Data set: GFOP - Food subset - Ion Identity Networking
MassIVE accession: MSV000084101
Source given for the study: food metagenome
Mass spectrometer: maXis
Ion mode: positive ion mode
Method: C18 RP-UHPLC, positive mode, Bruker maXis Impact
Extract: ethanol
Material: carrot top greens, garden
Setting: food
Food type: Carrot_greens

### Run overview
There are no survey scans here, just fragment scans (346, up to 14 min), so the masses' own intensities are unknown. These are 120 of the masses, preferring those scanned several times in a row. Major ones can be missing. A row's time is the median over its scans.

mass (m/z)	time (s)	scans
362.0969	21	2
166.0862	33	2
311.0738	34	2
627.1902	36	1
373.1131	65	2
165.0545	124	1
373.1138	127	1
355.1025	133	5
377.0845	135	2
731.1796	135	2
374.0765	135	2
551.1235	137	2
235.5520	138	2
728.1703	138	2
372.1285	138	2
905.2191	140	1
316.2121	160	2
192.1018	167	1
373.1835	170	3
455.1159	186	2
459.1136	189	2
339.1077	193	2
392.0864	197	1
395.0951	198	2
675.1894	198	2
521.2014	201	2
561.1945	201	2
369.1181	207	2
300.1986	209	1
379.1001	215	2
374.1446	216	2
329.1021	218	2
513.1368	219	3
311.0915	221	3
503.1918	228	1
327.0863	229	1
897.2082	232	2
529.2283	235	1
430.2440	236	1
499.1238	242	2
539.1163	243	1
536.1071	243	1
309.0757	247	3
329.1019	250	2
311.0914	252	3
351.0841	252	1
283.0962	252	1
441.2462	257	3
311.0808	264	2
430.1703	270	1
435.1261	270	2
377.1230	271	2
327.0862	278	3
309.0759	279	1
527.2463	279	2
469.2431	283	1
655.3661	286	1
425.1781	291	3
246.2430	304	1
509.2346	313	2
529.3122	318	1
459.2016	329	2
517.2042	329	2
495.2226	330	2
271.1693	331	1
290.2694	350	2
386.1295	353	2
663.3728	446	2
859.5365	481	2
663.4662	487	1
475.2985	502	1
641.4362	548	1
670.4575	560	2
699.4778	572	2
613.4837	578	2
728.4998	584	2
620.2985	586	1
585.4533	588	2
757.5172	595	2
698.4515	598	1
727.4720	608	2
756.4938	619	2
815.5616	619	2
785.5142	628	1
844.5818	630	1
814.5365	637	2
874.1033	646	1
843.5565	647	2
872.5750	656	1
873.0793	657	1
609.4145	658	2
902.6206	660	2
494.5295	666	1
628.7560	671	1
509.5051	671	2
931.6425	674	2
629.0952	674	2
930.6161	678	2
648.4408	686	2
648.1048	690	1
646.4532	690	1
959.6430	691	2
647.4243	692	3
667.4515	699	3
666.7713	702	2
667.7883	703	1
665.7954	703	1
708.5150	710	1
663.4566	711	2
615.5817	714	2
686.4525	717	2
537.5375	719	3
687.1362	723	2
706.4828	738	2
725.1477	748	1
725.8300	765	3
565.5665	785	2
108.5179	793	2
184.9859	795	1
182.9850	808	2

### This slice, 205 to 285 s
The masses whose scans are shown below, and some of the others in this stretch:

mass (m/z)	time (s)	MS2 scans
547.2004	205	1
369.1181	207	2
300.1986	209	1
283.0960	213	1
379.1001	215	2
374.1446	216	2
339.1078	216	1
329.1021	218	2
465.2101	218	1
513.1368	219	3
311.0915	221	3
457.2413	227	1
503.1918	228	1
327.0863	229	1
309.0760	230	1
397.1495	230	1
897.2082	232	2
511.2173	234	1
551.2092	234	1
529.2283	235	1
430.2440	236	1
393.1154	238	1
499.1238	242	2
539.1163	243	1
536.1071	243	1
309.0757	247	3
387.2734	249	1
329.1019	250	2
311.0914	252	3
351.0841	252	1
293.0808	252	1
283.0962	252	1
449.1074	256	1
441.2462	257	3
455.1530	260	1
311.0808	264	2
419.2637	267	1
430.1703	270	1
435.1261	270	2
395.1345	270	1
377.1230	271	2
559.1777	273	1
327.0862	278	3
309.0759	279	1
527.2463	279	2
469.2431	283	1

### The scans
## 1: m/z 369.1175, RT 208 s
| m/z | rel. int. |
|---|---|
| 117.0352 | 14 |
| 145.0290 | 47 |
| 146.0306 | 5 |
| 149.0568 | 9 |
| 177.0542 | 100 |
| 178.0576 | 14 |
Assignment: [M+H]+ of C17H20O9: 3-O-Feruloylquinic acid, COc1cc(C=CC(=O)OC2CC(O)(C(=O)O)CC(O)C2O)ccc1O, or an isomer much like it. (p = 0.97). Class: Organooxygen compounds.
Possible structures for C17H20O9 [M+H]+ (probability): 3-O-Feruloylquinic acid, COc1cc(C=CC(=O)OC2CC(O)(C(=O)O)CC(O)C2O)ccc1O, p=0.34; COc1ccc(C=CC(=O)OC2CC(O)(C(=O)O)CC(O)C2O)cc1O, p=0.08; 4-Feruloylquinic acid, COc1cc(C=CC(=O)OC2C(O)CC(O)(C(=O)O)CC2O)ccc1O, p=0.04; not listed, p=0.54
Assigned peaks: 145.0290 = C9H5O2+; 177.0542 = C10H9O3+

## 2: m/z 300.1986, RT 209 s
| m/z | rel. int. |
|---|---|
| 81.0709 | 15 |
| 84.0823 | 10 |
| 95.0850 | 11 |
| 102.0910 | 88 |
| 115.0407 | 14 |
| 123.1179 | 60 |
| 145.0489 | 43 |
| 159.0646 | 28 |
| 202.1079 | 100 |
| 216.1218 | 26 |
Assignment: Probably not a sample metabolite as such: magnesium adduct ion, MgC12H31NO4Na+. (p = 0.56)

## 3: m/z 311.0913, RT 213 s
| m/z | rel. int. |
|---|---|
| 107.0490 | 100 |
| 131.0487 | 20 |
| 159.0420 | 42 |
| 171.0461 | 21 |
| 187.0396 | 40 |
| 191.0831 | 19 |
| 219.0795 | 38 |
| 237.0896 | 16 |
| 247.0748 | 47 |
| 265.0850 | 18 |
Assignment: C18H15O5+; most likely C18H14O5 as [M+H]+. No structure assigned. (p = 0.79).
Assigned peaks: 107.0490 = C7H7O+; 131.0487 = C9H7O+; 187.0396 = C11H7O3+; 219.0795 = C16H11O+ (C2H4O4 lost); 237.0896 = C16H13O2+ (C2H2O3 lost); 247.0748 = C17H11O2+ (CH2O2 + H2O lost); 265.0850 = C17H13O3+ (CH2O2 lost)

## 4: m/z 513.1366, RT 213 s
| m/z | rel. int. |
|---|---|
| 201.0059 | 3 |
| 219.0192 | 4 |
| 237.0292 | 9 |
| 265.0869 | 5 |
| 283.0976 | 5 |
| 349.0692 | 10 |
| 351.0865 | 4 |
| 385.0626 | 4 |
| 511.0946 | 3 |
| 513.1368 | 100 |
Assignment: Tentative composition C24H26NaO11+. A better scan would help confirm this.

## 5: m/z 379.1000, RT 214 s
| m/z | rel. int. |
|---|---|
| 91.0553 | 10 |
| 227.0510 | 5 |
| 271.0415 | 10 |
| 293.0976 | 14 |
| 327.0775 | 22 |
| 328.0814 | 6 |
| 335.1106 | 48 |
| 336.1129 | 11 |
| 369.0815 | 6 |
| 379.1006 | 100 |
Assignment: The ion is C16H20NaO9+. This ion alone may not settle the call.

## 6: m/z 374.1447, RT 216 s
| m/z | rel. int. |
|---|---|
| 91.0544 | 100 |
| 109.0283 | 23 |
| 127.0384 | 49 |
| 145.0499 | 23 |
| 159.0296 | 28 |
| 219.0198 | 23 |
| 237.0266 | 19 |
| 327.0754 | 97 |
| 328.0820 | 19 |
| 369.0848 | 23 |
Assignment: [M+NH4]+ of C16H20O9; a weak lead is O=C(O)CC(=O)OCC1OC(OCc2ccccc2)C(O)C(O)C1O or something close to it. (p = 0.63).
Assigned peaks: 91.0544 = C7H7+; 109.0283 = C6H5O2+; 127.0384 = C6H7O3+; 145.0499 = C6H9O4+; 159.0296 = C6H7O5+

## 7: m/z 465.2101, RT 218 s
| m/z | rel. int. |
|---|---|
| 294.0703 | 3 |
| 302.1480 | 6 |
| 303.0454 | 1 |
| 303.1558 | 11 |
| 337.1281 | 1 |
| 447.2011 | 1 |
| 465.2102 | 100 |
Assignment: Precursor loses C6H10O5 to 303.1558. Formula candidates: C26H27F2N4O2+, score 0.10.

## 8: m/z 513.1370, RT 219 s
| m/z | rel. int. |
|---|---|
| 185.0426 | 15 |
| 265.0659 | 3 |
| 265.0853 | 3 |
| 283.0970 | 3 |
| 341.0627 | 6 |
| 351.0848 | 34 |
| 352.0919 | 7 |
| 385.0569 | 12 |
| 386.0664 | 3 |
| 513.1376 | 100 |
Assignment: C24H26NaO11+; most likely C24H26O11 as [M+Na]+. No structure assigned. (p = 0.90).
Assigned peaks: 185.0426 = C6H10NaO5+; 265.0853 = C17H13O3+; 283.0970 = C17H15O4+; 341.0627 = C16H14NaO7+; 351.0848 = C18H16NaO6+; 385.0569 = C19H13O9+; 513.1376 = precursor

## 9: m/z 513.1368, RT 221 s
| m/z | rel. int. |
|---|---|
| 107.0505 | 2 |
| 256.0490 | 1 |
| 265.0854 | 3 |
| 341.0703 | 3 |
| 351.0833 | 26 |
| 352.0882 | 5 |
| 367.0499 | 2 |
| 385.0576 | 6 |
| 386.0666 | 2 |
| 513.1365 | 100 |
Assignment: C24H26NaO11+; most likely C24H26O11 as [M+Na]+. No structure assigned. (p = 0.89).
Assigned peaks: 265.0854 = C17H13O3+; 351.0833 = C18H16NaO6+; 513.1365 = precursor

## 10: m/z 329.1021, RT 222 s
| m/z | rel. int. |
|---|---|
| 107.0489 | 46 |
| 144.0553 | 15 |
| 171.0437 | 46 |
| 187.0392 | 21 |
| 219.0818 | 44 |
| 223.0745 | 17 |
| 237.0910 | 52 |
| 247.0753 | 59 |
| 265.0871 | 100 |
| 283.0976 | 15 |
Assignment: C18H17O6+; most likely C18H16O6 as [M+H]+. No structure assigned. (p = 0.98).
Assigned peaks: 107.0489 = C7H7O+; 171.0437 = C11H7O2+; 187.0392 = C11H7O3+; 223.0745 = C15H11O2+; 237.0910 = C16H13O2+ (C2H4O4 lost); 247.0753 = C17H11O2+; 265.0871 = C17H13O3+ (CH2O2 + H2O lost); 283.0976 = C17H15O4+ (CH2O2 lost)

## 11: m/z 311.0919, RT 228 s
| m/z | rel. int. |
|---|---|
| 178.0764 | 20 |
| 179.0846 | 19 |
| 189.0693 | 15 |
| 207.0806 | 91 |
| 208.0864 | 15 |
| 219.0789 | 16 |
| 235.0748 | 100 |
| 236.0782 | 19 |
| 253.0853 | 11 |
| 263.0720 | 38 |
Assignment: The ion is C18H15O5+. (p = 0.99).
Assigned peaks: 179.0846 = C14H11+; 189.0693 = C15H9+; 207.0806 = C15H11O+; 235.0748 = C16H11O2+ (C2H4O3 lost); 253.0853 = C16H13O3+ (C2H2O2 lost)

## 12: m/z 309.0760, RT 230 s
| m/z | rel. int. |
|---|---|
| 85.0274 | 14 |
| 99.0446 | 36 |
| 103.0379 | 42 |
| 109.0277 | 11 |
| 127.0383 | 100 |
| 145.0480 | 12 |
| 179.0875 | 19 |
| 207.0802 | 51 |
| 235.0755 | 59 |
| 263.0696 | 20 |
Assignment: Tentative composition C18H13O5+. (p = 0.89).
Possible structures for C18H12O5 [M+H]+ (probability): Pulvinic acid, O=C(O)C(=C1OC(=O)C(c2ccccc2)=C1O)c1ccccc1, p=0.21; 2-(3,5-dioxo-4-phenyloxolan-2-ylidene)-2-phenylacetic acid, O=C(O)C(=C1OC(=O)C(c2ccccc2)C1=O)c1ccccc1, p=0.05; O=C(O)C(=C1C=C(c2ccccc2)C(=O)O1)c1ccc(O)cc1, p=0.03; not listed, p=0.71
Assigned peaks: 85.0274 = C4H5O2+; 109.0277 = C6H5O2+; 127.0383 = C6H7O3+; 207.0802 = C15H11O+; 235.0755 = C16H11O2+ (C2H2O3 lost); 263.0696 = C17H11O3+ (CH2O2 lost)

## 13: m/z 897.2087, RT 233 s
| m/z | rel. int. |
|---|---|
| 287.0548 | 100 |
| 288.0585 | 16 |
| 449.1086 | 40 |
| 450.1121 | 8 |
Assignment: The ion is C42H41O22+. (p = 0.94). Class: Flavonoids.
Assigned peaks: 287.0548 = C15H11O6+; 449.1086 = C21H21O11+

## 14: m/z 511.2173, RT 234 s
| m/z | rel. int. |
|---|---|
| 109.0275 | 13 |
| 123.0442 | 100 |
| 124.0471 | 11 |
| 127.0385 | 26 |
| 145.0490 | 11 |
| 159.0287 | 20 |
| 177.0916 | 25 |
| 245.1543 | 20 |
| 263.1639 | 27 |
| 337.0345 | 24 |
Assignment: C25H35O11+; most likely C25H34O11 as [M+H]+. No structure assigned. (p = 0.73).
Possible structures for C25H34O11 [M+H]+ (probability): OCC1OC(OC(CCc2ccc(O)c(O)c2)CC(O)CCc2ccc(O)c(O)c2)C(O)C(O)C1O, p=0.19; not listed, p=0.81
Assigned peaks: 109.0275 = C6H5O2+; 123.0442 = C7H7O2+; 127.0385 = C6H7O3+; 145.0490 = C6H9O4+; 159.0287 = C6H7O5+; 177.0916 = C11H13O2+; 245.1543 = C16H21O2+; 263.1639 = C16H23O3+

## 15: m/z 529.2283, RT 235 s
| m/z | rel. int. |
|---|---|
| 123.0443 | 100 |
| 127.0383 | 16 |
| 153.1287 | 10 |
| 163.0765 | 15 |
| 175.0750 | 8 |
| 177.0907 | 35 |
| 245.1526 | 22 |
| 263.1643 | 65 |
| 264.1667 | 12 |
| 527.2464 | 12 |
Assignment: Tentative composition C25H37O12+. (p = 0.80).
Assigned peaks: 123.0443 = C7H7O2+; 127.0383 = C6H7O3+; 175.0750 = C11H11O2+; 177.0907 = C11H13O2+; 245.1526 = C16H21O2+; 263.1643 = C16H23O3+

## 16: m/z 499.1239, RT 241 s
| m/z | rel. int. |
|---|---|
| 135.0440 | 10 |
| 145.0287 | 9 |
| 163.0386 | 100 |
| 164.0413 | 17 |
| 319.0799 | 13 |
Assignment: [M+H-H2O]+, C25H24O12, O=C(C=Cc1ccc(O)c(O)c1)OC1CC(O)(C(=O)O)CC(OC(=O)C=Cc2ccc(O)c(O)c2)C1O, Isochlorogenic acid A [level 2] The isomer Cynarin (O=C(C=Cc1ccc(O)c(O)c1)OC1CC(OC(=O)C=Cc2ccc(O)c(O)c2)(C(=O)O)CC(O)C1O) fits about as well.
Assigned peaks: 135.0440 = C8H7O2+; 145.0287 = C9H5O2+; 163.0386 = C9H7O3+; 319.0799 = C16H15O7+

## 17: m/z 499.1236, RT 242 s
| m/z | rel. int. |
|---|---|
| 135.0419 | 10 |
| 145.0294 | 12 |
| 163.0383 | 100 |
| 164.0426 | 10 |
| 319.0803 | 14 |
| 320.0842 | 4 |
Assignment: Tentatively Isochlorogenic acid A, O=C(C=Cc1ccc(O)c(O)c1)OC1CC(O)(C(=O)O)CC(OC(=O)C=Cc2ccc(O)c(O)c2)C1O (C25H24O12, [M+H-H2O]+). (p = 0.64).
Possible structures (probability): Isochlorogenic acid A, O=C(C=Cc1ccc(O)c(O)c1)OC1CC(O)(C(=O)O)CC(OC(=O)C=Cc2ccc(O)c(O)c2)C1O as [M+H-H2O]+, p=0.64; 3,4-di-O-caffeoylquinic acid, O=C(C=Cc1ccc(O)c(O)c1)OC1CC(O)(C(=O)O)CC(O)C1OC(=O)C=Cc1ccc(O)c(O)c1 as [M+H-H2O]+, p=0.06; Cynarin, O=C(C=Cc1ccc(O)c(O)c1)OC1CC(OC(=O)C=Cc2ccc(O)c(O)c2)(C(=O)O)CC(O)C1O as [M+H-H2O]+, p=0.06; 3,4-Dicaffeoyl-1,5-quinolactone, O=C(C=Cc1ccc(O)c(O)c1)OC1CC2(O)CC(OC2=O)C1OC(=O)C=Cc1ccc(O)c(O)c1 as [M+H]+, p=0.05; not listed, p=0.19
Assigned peaks: 163.0383 = C9H7O3+; 319.0803 = C16H15O7+

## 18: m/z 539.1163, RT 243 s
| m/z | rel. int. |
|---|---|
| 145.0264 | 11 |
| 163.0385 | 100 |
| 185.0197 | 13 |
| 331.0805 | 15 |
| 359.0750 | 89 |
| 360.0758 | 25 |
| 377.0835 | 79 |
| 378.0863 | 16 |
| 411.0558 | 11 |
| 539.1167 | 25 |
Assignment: [M+Na]+ of C25H24O12: Isochlorogenic acid A, O=C(C=Cc1ccc(O)c(O)c1)OC1CC(O)(C(=O)O)CC(OC(=O)C=Cc2ccc(O)c(O)c2)C1O, or an isomer much like it. (p = 0.96).
Possible structures for C25H24O12 [M+Na]+ (probability): Isochlorogenic acid A, O=C(C=Cc1ccc(O)c(O)c1)OC1CC(O)(C(=O)O)CC(OC(=O)C=Cc2ccc(O)c(O)c2)C1O, p=0.28; O=C(C=Cc1ccc(O)c(O)c1)OC1CC(OC(=O)C=Cc2ccc(O)c(O)c2)C(O)C(O)(C(=O)O)C1, p=0.12; 1,4-Dicaffeoylquinic acid, O=C(C=Cc1ccc(O)c(O)c1)OC1C(O)CC(OC(=O)C=Cc2ccc(O)c(O)c2)(C(=O)O)CC1O, p=0.09; O=C(C=Cc1ccc(O)c(O)c1)OC1CCC(OC(=O)C=Cc2ccc(O)c(O)c2)(C(=O)O)C(O)C1O, p=0.06; O=C(C=Cc1ccc(O)c(O)c1)OC1CC(O)(C(=O)O)CC(O)C1OC(=O)C=Cc1cccc(O)c1O, p=0.05; not listed, p=0.40
Assigned peaks: 145.0264 = C7H6NaO2+; 163.0385 = C9H7O3+; 185.0197 = C9H6NaO3+; 331.0805 = C17H15O7+; 377.0835 = C16H18NaO9+; 411.0558 = C17H15O12+; 539.1167 = precursor

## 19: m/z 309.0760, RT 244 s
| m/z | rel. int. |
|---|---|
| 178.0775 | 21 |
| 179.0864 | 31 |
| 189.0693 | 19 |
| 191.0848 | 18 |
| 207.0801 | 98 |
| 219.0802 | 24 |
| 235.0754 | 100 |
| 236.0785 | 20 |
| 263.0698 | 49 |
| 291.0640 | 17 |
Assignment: The ion is C18H13O5+. (p = 1.00).
Assigned peaks: 178.0775 = C14H10+•; 179.0864 = C14H11+; 189.0693 = C15H9+; 191.0848 = C15H11+; 207.0801 = C15H11O+; 219.0802 = C16H11O+ (C2H2O4 lost); 235.0754 = C16H11O2+ (C2H2O3 lost); 263.0698 = C17H11O3+ (CH2O2 lost); 291.0640 = C18H11O4+ (H2O lost)

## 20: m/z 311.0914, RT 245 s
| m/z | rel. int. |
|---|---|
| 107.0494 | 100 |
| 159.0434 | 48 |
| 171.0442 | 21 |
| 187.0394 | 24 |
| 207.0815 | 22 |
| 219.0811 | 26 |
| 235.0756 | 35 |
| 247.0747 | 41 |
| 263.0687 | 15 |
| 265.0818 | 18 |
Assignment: C18H15O5+; most likely C18H14O5 as [M+H]+. No structure assigned. (p = 0.77).
Assigned peaks: 107.0494 = C7H7O+; 159.0434 = C10H7O2+; 171.0442 = C11H7O2+; 187.0394 = C11H7O3+; 207.0815 = C15H11O+; 219.0811 = C16H11O+ (C2H4O4 lost); 235.0756 = C16H11O2+ (C2H4O3 lost); 247.0747 = C17H11O2+ (CH2O2 + H2O lost); 263.0687 = C17H11O3+ (CH4O2 lost)

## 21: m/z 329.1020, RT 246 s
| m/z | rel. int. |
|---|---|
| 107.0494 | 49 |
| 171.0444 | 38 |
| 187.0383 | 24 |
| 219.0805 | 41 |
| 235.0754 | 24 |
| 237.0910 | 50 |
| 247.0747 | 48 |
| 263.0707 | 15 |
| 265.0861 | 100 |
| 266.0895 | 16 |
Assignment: C18H17O6+; most likely C18H16O6 as [M+H]+. No structure assigned. (p = 0.98).
Assigned peaks: 107.0494 = C7H7O+; 171.0444 = C11H7O2+; 187.0383 = C11H7O3+; 219.0805 = C16H11O+; 235.0754 = C16H11O2+ (C2H6O4 lost); 237.0910 = C16H13O2+ (C2H4O4 lost); 247.0747 = C17H11O2+; 263.0707 = C17H11O3+; 265.0861 = C17H13O3+ (CH2O2 + H2O lost)

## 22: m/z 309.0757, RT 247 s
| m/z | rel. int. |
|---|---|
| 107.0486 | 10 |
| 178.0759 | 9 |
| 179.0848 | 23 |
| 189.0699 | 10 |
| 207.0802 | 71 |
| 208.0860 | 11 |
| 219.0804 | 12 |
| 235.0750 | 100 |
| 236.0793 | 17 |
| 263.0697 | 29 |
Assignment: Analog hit: a known compound | O=C1OC(=Cc2ccc(O)cc2)C(=O)C1c1ccc(O)cc1 | [M+H]+ | delta +12.0000 | +C. Formula C18H12O5, [M+H]+. The formula is firmer than the structure.
Assigned peaks: 107.0486 = C7H7O+; 179.0848 = C14H11+; 189.0699 = C15H9+; 207.0802 = C15H11O+; 219.0804 = C16H11O+ (C2H2O4 lost); 235.0750 = C16H11O2+ (C2H2O3 lost); 263.0697 = C17H11O3+ (CH2O2 lost)

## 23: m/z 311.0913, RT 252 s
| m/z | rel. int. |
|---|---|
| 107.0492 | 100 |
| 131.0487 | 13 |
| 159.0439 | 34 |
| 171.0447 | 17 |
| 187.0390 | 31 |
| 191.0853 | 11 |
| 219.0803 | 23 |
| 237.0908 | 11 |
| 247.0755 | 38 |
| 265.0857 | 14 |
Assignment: Comes out with scan 21, and together they fit one molecule, C18H16O6, as [M+H]+ there and [M+H-H2O]+ here. The ion is then C18H15O5+.
Assigned peaks: 107.0492 = C7H7O+; 131.0487 = C9H7O+; 159.0439 = C10H7O2+; 171.0447 = C11H7O2+; 187.0390 = C11H7O3+; 191.0853 = C15H11+; 219.0803 = C16H11O+ (C2H4O4 lost); 237.0908 = C16H13O2+ (C2H2O3 lost); 247.0755 = C17H11O2+ (CH2O2 + H2O lost); 265.0857 = C17H13O3+ (CH2O2 lost)

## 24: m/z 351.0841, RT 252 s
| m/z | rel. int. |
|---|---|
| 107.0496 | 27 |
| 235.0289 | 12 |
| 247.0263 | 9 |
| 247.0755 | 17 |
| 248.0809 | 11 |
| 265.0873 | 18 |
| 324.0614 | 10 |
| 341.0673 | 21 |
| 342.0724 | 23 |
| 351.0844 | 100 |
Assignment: Comes out with scan 21, and together they fit one molecule, C18H16O6, as [M+H]+ there and [M+Na]+ here. The ion is then C18H16NaO6+.

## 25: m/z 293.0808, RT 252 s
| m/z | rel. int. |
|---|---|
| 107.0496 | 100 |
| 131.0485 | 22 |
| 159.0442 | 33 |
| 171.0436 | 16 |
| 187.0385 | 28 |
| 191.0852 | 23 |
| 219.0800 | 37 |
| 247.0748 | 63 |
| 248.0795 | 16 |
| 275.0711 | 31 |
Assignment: Elutes with scan 20, and the two masses fit one molecule, C18H14O5, as [M+H]+ there and [M+H-H2O]+ here. The ion is then C18H13O4+.
Assigned peaks: 107.0496 = C7H7O+; 131.0485 = C9H7O+; 159.0442 = C10H7O2+; 171.0436 = C11H7O2+; 187.0385 = C11H7O3+; 191.0852 = C15H11+; 219.0800 = C16H11O+ (C2H2O3 lost); 247.0748 = C17H11O2+ (CH2O2 lost); 275.0711 = C18H11O3+ (H2O lost)

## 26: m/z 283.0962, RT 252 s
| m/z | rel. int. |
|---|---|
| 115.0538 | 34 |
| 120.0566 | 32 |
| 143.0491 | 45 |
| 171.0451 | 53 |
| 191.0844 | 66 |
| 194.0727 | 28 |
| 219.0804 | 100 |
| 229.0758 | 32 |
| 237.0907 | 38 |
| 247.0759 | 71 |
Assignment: The ion is C17H15O4+. (p = 1.00).
Assigned peaks: 115.0538 = C9H7+; 120.0566 = C8H8O+•; 143.0491 = C10H7O+; 191.0844 = C15H11+ (C2H4O4 lost); 194.0727 = C14H10O+•; 219.0804 = C16H11O+ (CH2O2 + H2O lost); 237.0907 = C16H13O2+ (CH2O2 lost); 247.0759 = C17H11O2+ (2 H2O lost)

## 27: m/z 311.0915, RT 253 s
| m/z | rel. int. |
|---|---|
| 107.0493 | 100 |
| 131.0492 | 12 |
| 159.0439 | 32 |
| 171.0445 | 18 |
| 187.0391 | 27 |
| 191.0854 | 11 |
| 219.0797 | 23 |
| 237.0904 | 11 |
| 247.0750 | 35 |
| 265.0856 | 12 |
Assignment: Elutes with scan 21, and the two masses fit one molecule, C18H16O6, as [M+H]+ there and [M+H-H2O]+ here. So this ion is probably C18H15O5+.
Assigned peaks: 107.0493 = C7H7O+; 131.0492 = C9H7O+; 159.0439 = C10H7O2+; 171.0445 = C11H7O2+; 187.0391 = C11H7O3+; 191.0854 = C15H11+; 219.0797 = C16H11O+ (C2H4O4 lost); 237.0904 = C16H13O2+ (C2H2O3 lost); 247.0750 = C17H11O2+ (CH2O2 + H2O lost); 265.0856 = C17H13O3+ (CH2O2 lost)

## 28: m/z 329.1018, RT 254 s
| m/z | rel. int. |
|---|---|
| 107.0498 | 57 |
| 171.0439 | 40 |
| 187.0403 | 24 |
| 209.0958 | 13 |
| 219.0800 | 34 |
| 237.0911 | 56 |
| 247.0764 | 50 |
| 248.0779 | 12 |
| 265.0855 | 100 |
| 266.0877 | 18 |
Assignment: C18H17O6+; most likely C18H16O6 as [M+H]+. No structure assigned. (p = 0.98).
Assigned peaks: 107.0498 = C7H7O+; 171.0439 = C11H7O2+; 209.0958 = C15H13O+; 219.0800 = C16H11O+; 237.0911 = C16H13O2+ (C2H4O4 lost); 247.0764 = C17H11O2+; 265.0855 = C17H13O3+ (CH2O2 + H2O lost)

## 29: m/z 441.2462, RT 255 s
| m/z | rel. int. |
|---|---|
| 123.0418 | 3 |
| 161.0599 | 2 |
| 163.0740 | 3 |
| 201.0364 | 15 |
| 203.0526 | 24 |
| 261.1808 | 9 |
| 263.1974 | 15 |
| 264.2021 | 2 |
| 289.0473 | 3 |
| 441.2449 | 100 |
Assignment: C21H38NaO8+; most likely C21H38O8 as [M+Na]+. No structure assigned. (p = 0.94).
Assigned peaks: 123.0418 = C5H8NaO2+; 161.0599 = C10H9O2+; 201.0364 = C6H10NaO6+; 203.0526 = C6H12NaO6+; 261.1808 = C15H26NaO2+; 263.1974 = C15H28NaO2+; 441.2449 = precursor

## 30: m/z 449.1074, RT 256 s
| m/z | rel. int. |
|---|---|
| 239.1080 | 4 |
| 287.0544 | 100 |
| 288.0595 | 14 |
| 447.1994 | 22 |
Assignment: The ion is C21H21O11+. (p = 1.00).
Assigned peaks: 287.0544 = C15H11O6+

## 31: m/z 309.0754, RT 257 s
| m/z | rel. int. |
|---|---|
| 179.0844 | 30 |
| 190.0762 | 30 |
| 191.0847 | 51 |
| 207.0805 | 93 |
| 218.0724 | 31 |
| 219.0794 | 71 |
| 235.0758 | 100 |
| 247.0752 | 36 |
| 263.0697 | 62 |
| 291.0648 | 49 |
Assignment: C18H13O5+; most likely C18H12O5 as [M+H]+. No structure assigned. (p = 0.90).
Assigned peaks: 179.0844 = C14H11+; 191.0847 = C15H11+; 207.0805 = C15H11O+; 218.0724 = C16H10O+•; 219.0794 = C16H11O+ (C2H2O4 lost); 235.0758 = C16H11O2+ (C2H2O3 lost); 247.0752 = C17H11O2+ (CH2O3 lost); 263.0697 = C17H11O3+ (CH2O2 lost); 291.0648 = C18H11O4+ (H2O lost)

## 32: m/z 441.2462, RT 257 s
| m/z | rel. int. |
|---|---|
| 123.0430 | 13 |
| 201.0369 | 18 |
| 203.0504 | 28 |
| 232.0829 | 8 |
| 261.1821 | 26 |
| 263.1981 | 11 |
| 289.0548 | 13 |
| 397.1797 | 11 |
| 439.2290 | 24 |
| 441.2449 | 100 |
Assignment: Tentative composition C21H38NaO8+.

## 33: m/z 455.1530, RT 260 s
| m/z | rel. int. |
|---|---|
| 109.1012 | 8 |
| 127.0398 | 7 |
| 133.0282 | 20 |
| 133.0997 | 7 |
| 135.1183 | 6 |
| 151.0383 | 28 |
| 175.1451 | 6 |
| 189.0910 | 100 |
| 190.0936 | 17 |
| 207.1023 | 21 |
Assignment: Fragments with one fitting formula: 127.0398 C6H7O3+, 109.1012 C8H13+.

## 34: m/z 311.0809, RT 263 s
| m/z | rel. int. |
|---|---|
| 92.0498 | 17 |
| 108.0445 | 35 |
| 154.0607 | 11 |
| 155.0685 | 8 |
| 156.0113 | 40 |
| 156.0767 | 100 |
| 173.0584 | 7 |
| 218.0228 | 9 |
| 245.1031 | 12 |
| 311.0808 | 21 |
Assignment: [M+H]+ of C12H14N4O4S, probably Sulfadimethoxine, COc1cc(NS(=O)(=O)c2ccc(N)cc2)nc(OC)n1. (p = 0.79).
Possible structures for C12H14N4O4S [M+H]+ (probability): Sulfadimethoxine, COc1cc(NS(=O)(=O)c2ccc(N)cc2)nc(OC)n1, p=0.79; sulphamoprine, COc1cc(OC)nc(NS(=O)(=O)c2ccc(N)cc2)n1, p=0.09; Sulfadoxine, COc1ncnc(NS(=O)(=O)c2ccc(N)cc2)c1OC, p=0.05; not listed, p=0.07
Assigned peaks: 92.0498 = C6H6N+; 108.0445 = C6H6NO+; 154.0607 = C6H8N3O2+; 156.0113 = C6H6NO2S+; 156.0767 = C6H10N3O2+; 218.0228 = C6H8N3O4S+ (C6H7N lost); 245.1031 = C12H13N4O2+ (H2O2S lost); 311.0808 = precursor

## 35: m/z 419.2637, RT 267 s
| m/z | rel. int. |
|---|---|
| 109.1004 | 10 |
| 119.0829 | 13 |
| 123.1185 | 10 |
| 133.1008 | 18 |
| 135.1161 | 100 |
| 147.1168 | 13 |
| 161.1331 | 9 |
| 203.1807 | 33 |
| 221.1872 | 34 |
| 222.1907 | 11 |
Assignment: C21H39O8+; most likely C21H38O8 as [M+H]+. No structure assigned. (p = 0.94).
Assigned peaks: 109.1004 = C8H13+; 133.1008 = C10H13+; 135.1161 = C10H15+; 147.1168 = C11H15+; 161.1331 = C12H17+

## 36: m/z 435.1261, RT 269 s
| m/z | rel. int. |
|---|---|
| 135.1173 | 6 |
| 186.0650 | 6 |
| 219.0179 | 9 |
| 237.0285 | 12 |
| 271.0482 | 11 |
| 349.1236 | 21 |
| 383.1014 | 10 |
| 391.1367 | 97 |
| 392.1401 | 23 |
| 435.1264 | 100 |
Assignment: C19H24NaO10+; most likely C19H24O10 as [M+Na]+. No structure assigned. (p = 0.97).
Possible structures for C19H24O10 [M+Na]+ (probability): C=CCc1ccc(OC2OC(COC(=O)CC(=O)O)C(O)C(O)C2O)c(OC)c1, p=0.34; not listed, p=0.66
Assigned peaks: 135.1173 = C10H15+; 349.1236 = C16H22NaO7+ (C3H2O3 lost); 391.1367 = C18H24NaO8+ (CO2 lost); 435.1264 = precursor

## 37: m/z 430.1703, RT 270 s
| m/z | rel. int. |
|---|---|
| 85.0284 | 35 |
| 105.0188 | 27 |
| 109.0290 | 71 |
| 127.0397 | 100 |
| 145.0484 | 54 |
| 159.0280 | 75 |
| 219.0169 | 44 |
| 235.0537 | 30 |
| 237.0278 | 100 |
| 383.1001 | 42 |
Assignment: Comes out with scan 36, and the two masses fit one molecule, C19H24O10, as [M+Na]+ there and [M+NH4]+ here. So this ion is probably C19H28NO10+.
Assigned peaks: 85.0284 = C4H5O2+; 105.0188 = C3H5O4+; 109.0290 = C6H5O2+; 127.0397 = C6H7O3+; 159.0280 = C6H7O5+; 237.0278 = C10H7NO6+•

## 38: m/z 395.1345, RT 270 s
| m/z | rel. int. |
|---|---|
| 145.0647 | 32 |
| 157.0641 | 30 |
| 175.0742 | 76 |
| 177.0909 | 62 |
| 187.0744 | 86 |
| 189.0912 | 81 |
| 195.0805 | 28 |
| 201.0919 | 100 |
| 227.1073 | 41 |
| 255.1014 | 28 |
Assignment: C19H23O9+; most likely C19H22O9 as [M+H]+. No structure assigned. (p = 0.91).
Assigned peaks: 145.0647 = C10H9O+; 157.0641 = C11H9O+; 175.0742 = C11H11O2+; 177.0909 = C11H13O2+; 187.0744 = C12H11O2+; 189.0912 = C12H13O2+; 195.0805 = C14H11O+; 201.0919 = C13H13O2+; 227.1073 = C15H15O2+; 255.1014 = C16H15O3+

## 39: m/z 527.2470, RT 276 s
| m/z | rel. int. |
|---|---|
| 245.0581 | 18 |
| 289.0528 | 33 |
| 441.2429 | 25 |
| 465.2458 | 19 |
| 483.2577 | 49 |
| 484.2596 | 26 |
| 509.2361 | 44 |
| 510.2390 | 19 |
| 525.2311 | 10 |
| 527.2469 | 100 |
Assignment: The ion is C24H40NaO11+. (p = 0.93).
Assigned peaks: 289.0528 = C9H14NaO9+; 465.2458 = C23H38NaO8+ (CH2O3 lost); 483.2577 = C23H40NaO9+ (CO2 lost); 509.2361 = C24H38NaO10+ (H2O lost); 527.2469 = precursor

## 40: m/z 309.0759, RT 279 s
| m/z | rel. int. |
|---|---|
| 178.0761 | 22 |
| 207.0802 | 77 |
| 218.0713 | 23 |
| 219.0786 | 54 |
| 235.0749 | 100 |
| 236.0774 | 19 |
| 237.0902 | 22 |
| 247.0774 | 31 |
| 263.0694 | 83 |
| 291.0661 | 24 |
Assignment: C18H13O5+; most likely C18H12O5 as [M+H]+. No structure assigned. (p = 0.89).
Assigned peaks: 207.0802 = C15H11O+; 218.0713 = C16H10O+•; 235.0749 = C16H11O2+ (C2H2O3 lost); 237.0902 = C16H13O2+ (C2O3 lost); 263.0694 = C17H11O3+ (CH2O2 lost); 291.0661 = C18H11O4+ (H2O lost)

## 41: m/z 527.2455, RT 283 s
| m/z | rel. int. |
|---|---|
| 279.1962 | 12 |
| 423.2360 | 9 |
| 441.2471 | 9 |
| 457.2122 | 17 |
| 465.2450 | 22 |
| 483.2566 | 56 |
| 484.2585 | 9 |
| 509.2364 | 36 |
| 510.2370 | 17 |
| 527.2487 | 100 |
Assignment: C24H40NaO11+; most likely C24H40O11 as [M+Na]+. No structure assigned. (p = 0.81).
Assigned peaks: 279.1962 = C17H27O3+; 465.2450 = C23H38NaO8+ (CH2O3 lost); 483.2566 = C23H40NaO9+ (CO2 lost); 509.2364 = C24H38NaO10+ (H2O lost); 527.2487 = precursor

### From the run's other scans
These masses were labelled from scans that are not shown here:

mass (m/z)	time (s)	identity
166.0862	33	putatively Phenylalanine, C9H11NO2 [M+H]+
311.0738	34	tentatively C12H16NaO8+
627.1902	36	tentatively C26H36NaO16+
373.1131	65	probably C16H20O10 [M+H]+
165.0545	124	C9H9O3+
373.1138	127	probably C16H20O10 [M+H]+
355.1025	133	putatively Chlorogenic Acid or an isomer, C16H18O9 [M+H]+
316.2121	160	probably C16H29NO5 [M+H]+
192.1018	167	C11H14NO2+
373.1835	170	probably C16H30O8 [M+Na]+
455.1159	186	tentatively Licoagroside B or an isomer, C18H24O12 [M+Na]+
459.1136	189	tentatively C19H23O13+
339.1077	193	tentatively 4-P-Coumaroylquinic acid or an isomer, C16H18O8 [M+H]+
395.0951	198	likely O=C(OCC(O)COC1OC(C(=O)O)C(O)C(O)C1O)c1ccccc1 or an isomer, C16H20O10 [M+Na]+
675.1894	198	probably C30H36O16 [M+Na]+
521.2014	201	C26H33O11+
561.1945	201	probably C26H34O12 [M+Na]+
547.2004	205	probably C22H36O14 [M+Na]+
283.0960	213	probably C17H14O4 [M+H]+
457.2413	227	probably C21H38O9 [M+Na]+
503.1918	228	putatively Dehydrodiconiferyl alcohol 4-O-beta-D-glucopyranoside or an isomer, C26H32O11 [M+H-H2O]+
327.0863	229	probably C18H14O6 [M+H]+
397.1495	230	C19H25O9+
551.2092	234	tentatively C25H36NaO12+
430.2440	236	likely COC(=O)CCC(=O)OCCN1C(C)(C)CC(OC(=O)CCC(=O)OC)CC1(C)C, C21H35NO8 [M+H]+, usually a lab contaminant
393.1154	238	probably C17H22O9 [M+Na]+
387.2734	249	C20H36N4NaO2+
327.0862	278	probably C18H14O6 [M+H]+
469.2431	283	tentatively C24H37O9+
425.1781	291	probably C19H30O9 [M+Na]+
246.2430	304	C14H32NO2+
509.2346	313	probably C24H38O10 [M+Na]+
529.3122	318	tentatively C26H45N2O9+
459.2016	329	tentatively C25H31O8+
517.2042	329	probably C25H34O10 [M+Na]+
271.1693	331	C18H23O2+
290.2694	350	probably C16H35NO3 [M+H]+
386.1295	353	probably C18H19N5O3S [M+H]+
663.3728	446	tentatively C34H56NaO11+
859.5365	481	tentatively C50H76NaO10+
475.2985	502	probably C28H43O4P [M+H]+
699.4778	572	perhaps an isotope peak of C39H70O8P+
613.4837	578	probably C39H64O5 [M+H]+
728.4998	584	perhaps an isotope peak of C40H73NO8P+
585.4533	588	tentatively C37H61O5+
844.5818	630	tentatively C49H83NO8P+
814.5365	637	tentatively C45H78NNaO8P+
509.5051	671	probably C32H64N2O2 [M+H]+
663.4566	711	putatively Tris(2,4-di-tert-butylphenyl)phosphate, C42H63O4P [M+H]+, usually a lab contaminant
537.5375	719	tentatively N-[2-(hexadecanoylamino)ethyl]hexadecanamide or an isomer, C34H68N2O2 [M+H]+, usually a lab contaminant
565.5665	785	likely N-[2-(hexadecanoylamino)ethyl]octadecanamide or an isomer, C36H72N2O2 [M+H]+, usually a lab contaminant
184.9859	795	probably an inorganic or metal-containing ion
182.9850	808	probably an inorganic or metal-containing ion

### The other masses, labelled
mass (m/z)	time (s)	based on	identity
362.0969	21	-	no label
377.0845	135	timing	probably [M+Na]+ of the molecule that gives 355.1025 (putatively Chlorogenic Acid or an isomer)
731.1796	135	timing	probably [2M+Na]+ of the molecule that gives 355.1025 (putatively Chlorogenic Acid or an isomer)
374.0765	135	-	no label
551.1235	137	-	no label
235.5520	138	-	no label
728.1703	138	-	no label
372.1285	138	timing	probably [M+NH4]+ of the molecule that gives 355.1025 (putatively Chlorogenic Acid or an isomer)
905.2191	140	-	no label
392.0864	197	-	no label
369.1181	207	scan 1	3-O-Feruloylquinic acid or an isomer, C17H20O9 [M+H]+
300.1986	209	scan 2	probably a magnesium adduct ion
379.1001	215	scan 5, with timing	probably [M+Na]+ of the molecule that gives 374.1446 (tentatively O=C(O)CC(=O)OCC1OC(OCc2ccccc2)C(O)C(O)C1O or an isomer)
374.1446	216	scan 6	tentatively O=C(O)CC(=O)OCC1OC(OCc2ccccc2)C(O)C(O)C1O or an isomer, C16H20O9 [M+NH4]+
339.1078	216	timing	probably [M+H-H2O]+ of the molecule that gives 374.1446 (tentatively O=C(O)CC(=O)OCC1OC(OCc2ccccc2)C(O)C(O)C1O or an isomer)
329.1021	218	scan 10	probably C18H16O6 [M+H]+
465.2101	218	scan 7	no label
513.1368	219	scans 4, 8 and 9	probably C24H26O11 [M+Na]+
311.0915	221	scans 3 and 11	probably C18H14O5 [M+H]+
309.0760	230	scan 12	tentatively C18H13O5+
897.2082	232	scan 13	C42H41O22+
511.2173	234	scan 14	probably C25H34O11 [M+H]+
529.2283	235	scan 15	tentatively C25H37O12+
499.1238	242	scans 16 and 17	putatively Isochlorogenic acid A or an isomer, C25H24O12 [M+H-H2O]+
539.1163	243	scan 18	Isochlorogenic acid A or an isomer, C25H24O12 [M+Na]+
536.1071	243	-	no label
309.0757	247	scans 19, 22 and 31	probably C18H12O5 [M+H]+
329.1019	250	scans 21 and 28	probably C18H16O6 [M+H]+
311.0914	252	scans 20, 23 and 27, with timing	probably [M+H-H2O]+ of the molecule that gives 329.1019 (C18H16O6)
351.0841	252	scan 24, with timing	probably [M+Na]+ of the molecule that gives 329.1019 (C18H16O6)
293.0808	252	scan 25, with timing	probably [M+H-2H2O]+ of the molecule that gives 329.1019 (C18H16O6)
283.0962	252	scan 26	C17H15O4+
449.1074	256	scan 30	C21H21O11+
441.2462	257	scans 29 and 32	probably C21H38O8 [M+Na]+
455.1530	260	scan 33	no label
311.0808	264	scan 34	likely Sulfadimethoxine, C12H14N4O4S [M+H]+, often an added standard
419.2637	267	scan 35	probably C21H38O8 [M+H]+
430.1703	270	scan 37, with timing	probably [M+NH4]+ of the molecule that gives 435.1261 (C19H24O10)
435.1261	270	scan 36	probably C19H24O10 [M+Na]+
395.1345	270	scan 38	probably C19H22O9 [M+H]+
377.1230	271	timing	probably [M+H-H2O]+ of the molecule that gives 395.1345 (C19H22O9)
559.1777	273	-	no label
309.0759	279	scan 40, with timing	probably [M+H-H2O]+ of the molecule that gives 327.0862 (C18H14O6)
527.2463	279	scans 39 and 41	probably C24H40O11 [M+Na]+
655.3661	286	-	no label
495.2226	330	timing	probably [M+H]+ of the molecule that gives 517.2042 (C25H34O10)
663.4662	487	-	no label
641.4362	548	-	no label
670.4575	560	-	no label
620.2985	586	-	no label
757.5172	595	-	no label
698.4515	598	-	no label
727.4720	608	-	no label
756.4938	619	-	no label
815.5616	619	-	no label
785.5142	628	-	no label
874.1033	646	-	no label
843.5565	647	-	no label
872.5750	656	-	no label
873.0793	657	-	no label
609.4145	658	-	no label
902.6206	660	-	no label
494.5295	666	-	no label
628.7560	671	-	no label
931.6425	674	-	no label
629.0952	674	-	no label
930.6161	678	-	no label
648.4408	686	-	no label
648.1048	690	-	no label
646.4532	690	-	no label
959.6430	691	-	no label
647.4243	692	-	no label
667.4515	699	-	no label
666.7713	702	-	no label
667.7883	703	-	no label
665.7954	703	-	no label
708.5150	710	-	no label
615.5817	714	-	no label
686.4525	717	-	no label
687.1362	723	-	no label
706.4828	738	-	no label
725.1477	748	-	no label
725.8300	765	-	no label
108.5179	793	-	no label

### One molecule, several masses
- At 133 s, 4 masses probably come from one molecule, putatively Chlorogenic Acid or an isomer (C16H18O9): 355.1025 [M+H]+, 377.0845 [M+Na]+, 372.1285 [M+NH4]+ and 731.1796 [2M+Na]+.
- At 216 s, 3 masses probably come from one molecule, tentatively O=C(O)CC(=O)OCC1OC(OCc2ccccc2)C(O)C(O)C1O or an isomer (C16H20O9): 374.1446 [M+NH4]+, 379.1001 [M+Na]+ and 339.1078 [M+H-H2O]+.
- At 250 s, 4 masses probably come from one molecule, C18H16O6: 329.1019 [M+H]+, 351.0841 [M+Na]+, 311.0914 [M+H-H2O]+ and 293.0808 [M+H-2H2O]+.
- At 270 s, 2 masses probably come from one molecule, C19H24O10: 435.1261 [M+Na]+ and 430.1703 [M+NH4]+.
- At 270 s, 2 masses probably come from one molecule, C19H22O9: 395.1345 [M+H]+ and 377.1230 [M+H-H2O]+.
- At 278 s, 2 masses probably come from one molecule, C18H14O6: 327.0862 [M+H]+ and 309.0759 [M+H-H2O]+.
- At 329 s, 2 masses probably come from one molecule, C25H34O10: 517.2042 [M+Na]+ and 495.2226 [M+H]+.